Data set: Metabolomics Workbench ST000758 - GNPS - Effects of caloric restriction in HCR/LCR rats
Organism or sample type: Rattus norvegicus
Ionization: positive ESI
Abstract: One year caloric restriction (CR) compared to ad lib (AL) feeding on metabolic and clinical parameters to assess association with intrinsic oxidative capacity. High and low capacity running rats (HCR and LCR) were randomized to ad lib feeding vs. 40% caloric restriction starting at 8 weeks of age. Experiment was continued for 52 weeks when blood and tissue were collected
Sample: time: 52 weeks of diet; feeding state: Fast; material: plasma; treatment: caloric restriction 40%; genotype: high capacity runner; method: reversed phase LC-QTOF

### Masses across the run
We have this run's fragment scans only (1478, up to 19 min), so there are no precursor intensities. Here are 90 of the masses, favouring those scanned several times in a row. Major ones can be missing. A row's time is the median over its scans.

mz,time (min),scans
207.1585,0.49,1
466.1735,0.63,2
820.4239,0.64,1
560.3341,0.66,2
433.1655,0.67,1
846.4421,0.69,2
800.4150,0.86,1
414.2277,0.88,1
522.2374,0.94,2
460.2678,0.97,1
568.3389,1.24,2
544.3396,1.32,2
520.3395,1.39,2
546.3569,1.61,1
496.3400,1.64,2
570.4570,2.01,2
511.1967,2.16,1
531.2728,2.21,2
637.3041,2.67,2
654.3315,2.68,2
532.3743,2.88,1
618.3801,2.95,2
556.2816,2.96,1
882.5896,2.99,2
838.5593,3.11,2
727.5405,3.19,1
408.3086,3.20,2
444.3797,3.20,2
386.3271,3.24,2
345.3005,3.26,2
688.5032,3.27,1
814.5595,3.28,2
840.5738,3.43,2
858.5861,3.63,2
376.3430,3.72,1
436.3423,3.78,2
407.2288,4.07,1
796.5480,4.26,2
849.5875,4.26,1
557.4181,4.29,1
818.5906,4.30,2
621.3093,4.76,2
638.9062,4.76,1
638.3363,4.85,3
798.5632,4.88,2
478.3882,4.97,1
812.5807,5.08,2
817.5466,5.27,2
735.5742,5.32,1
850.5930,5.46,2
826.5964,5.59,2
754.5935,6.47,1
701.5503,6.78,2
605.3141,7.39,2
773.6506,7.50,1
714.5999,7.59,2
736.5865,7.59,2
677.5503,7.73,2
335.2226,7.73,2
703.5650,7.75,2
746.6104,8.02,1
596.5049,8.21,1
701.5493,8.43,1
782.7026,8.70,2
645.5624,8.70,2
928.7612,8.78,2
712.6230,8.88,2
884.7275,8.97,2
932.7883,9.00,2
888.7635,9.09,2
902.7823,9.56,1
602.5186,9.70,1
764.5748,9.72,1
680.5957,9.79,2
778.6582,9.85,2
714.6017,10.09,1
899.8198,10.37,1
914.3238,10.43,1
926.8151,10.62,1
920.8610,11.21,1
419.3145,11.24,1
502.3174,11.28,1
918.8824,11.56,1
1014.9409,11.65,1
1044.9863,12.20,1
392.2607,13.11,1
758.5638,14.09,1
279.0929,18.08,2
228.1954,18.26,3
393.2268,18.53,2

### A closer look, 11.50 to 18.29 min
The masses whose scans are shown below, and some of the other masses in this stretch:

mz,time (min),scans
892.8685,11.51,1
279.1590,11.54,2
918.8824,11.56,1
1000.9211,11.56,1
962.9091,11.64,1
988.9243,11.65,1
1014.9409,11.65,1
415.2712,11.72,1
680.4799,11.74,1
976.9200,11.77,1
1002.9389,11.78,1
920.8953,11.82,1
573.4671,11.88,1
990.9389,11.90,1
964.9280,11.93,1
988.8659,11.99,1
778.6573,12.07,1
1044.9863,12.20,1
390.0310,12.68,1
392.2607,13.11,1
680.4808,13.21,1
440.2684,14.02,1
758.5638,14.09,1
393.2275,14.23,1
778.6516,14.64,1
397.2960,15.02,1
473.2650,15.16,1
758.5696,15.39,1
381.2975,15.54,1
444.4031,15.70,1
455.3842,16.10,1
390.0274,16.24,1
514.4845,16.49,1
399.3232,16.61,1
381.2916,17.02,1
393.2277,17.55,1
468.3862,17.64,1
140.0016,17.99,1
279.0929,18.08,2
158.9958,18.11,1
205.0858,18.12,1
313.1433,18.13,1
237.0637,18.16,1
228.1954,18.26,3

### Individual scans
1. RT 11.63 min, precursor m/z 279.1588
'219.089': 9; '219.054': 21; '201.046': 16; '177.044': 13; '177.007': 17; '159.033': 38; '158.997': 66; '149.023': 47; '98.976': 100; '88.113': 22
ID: Probably not a sample metabolite as such: calcium adduct ion, CaC10H27N2O4+.

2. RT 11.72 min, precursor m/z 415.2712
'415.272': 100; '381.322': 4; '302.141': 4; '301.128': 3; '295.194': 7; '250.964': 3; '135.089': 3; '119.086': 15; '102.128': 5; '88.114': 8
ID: Fragments with one fitting formula: 119.086 C9H11+, 102.128 C6H16N+. Formula: undetermined. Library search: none.

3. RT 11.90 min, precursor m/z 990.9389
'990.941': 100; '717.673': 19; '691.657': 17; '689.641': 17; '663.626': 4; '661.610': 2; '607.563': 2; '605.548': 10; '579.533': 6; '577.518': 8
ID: [M+NH4]+ of TG 60:1, C63H120O6 (rule-based lipid annotation).
Peaks:
- 577.518 C37H69O4+
- 579.533 C37H71O4+
- 605.548 C39H73O4+
- 663.626 C43H83O4+
- 689.641 C45H85O4+
- 691.657 C45H87O4+
- 717.673 C47H89O4+
- 990.941 C63H124NO6+ precursor

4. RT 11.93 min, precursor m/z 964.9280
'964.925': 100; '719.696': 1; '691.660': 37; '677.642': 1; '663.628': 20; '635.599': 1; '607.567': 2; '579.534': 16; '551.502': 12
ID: [M+NH4]+ of TG 58:0, C61H118O6 (rule-based lipid annotation).
Peaks:
- 551.502 C35H67O4+
- 579.534 C37H71O4+
- 607.567 C39H75O4+
- 663.628 C43H83O4+
- 691.660 C45H87O4+
- 964.925 C61H122NO6+ precursor

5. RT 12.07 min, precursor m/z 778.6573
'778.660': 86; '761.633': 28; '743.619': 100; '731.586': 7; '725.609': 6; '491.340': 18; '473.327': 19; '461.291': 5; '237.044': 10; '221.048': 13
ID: Neutral losses: NH3 to 761.633, H2O + NH3 to 743.619. Formula: undetermined. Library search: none.

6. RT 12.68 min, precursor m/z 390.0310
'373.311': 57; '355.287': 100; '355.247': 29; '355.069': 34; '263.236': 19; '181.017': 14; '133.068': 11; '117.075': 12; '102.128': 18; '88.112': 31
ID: Fragments with one fitting formula: 102.128 C6H16N+, 88.112 C5H14N+. Formula: undetermined. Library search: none.

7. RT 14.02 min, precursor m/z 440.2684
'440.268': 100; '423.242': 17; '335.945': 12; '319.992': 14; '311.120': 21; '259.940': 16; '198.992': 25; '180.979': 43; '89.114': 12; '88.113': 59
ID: Tentative composition C20H42NO7S+.

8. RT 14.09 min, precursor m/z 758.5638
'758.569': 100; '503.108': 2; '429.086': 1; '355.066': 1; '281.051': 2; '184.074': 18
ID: Probably PC 34:2, C42H80NO8P, as [M+H]+. This scan alone may not settle the call.
Peaks:
- 184.074 C5H15NO4P+
- 758.569 C42H81NO8P+ precursor

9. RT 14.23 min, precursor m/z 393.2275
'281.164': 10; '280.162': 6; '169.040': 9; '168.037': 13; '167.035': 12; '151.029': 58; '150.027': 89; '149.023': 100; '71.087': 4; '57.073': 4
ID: Tentative composition C22H33O6+. This spectrum alone may not be enough to confirm it.

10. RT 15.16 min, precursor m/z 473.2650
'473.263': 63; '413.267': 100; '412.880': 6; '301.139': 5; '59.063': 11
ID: Ranked ion formulas (unconfirmed): C26H37N2O6+, score 0.08. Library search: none.

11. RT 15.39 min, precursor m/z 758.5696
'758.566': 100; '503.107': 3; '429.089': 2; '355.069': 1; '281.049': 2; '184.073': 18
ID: Lipid: PC 34:2 (C42H80NO8P, [M+H]+). Sum composition; the individual chains are not resolved.
Peaks:
- 184.073 C5H15NO4P+
- 758.566 C42H81NO8P+ precursor

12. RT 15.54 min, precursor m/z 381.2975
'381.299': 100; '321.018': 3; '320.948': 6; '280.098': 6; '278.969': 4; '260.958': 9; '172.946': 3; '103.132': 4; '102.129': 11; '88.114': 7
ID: Fragments with one fitting formula: 102.129 C6H16N+. Formula: undetermined. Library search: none.

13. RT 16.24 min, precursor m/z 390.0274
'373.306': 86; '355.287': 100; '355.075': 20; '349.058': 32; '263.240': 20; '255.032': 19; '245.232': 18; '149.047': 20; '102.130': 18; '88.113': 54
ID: Fragments with one fitting formula: 88.113 C5H14N+. Formula: undetermined. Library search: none.

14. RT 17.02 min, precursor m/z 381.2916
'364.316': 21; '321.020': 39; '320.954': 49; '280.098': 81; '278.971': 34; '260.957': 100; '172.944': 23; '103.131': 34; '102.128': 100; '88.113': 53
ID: Fragments with one fitting formula: 102.128 C6H16N+, 88.113 C5H14N+. Formula: undetermined. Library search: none.

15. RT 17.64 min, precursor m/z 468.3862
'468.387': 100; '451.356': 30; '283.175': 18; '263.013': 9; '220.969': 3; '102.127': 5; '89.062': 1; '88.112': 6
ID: Fragments with one fitting formula: 102.127 C6H16N+, 88.112 C5H14N+. Formula: undetermined. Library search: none.

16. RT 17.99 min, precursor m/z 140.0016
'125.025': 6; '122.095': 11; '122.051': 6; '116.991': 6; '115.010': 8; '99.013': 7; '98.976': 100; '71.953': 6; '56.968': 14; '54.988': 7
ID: Reads as inorganic or metal-containing ion.

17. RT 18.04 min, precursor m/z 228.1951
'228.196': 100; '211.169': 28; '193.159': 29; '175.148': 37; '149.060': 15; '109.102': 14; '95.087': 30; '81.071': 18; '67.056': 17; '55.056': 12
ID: Composition C13H26NO2+; not identified further.
Peaks:
- 95.087 C7H11+ loss of C6H15NO2
- 109.102 C8H13+ loss of C5H13NO2
- 175.148 C13H19+ loss of 2 H2O + NH3
- 193.159 C13H21O+ loss of H2O + NH3
- 211.169 C13H23O2+ loss of NH3
- 228.196 C13H26NO2+ precursor

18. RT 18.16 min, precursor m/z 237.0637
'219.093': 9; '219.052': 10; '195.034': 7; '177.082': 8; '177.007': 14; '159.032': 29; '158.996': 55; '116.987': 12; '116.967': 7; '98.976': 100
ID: Ranked ion formulas (unconfirmed): C8H14ClN2O4+, score 0.10. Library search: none.

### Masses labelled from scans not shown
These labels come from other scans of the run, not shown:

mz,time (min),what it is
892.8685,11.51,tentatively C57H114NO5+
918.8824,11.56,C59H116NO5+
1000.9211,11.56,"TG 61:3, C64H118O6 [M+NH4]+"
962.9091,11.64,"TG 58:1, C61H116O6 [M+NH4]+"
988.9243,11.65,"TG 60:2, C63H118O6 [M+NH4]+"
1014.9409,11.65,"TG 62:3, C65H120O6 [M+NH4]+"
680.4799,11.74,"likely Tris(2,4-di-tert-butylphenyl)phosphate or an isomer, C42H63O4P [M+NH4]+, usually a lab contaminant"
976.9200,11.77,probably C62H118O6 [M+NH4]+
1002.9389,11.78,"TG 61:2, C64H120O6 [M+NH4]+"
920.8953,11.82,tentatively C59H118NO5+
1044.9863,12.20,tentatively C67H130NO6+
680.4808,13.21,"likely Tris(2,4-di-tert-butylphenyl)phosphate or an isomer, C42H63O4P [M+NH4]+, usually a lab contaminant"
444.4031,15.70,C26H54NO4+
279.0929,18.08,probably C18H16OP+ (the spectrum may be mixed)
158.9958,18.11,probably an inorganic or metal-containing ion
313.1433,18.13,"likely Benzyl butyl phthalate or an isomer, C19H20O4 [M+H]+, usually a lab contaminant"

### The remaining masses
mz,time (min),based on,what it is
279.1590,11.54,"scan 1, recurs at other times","probably a calcium adduct ion (perhaps background, or a peak's tail)"
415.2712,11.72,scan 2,unknown
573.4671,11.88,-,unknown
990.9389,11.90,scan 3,"TG 60:1, C63H120O6 [M+NH4]+"
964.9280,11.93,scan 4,"TG 58:0, C61H118O6 [M+NH4]+"
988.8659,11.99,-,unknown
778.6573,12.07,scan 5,unknown
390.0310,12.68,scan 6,unknown
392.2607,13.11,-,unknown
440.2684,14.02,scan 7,tentatively C20H42NO7S+
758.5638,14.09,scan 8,"likely PC 34:2, C42H80NO8P [M+H]+"
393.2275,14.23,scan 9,tentatively C22H33O6+
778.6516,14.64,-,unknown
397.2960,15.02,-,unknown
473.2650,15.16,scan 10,unknown
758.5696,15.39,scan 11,"PC 34:2, C42H80NO8P [M+H]+"
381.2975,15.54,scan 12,unknown
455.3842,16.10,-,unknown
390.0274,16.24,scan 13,unknown
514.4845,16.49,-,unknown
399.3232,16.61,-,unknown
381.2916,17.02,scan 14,unknown
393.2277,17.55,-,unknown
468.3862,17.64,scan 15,unknown
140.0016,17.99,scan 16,probably an inorganic or metal-containing ion
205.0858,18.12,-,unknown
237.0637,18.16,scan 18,unknown
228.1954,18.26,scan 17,C13H26NO2+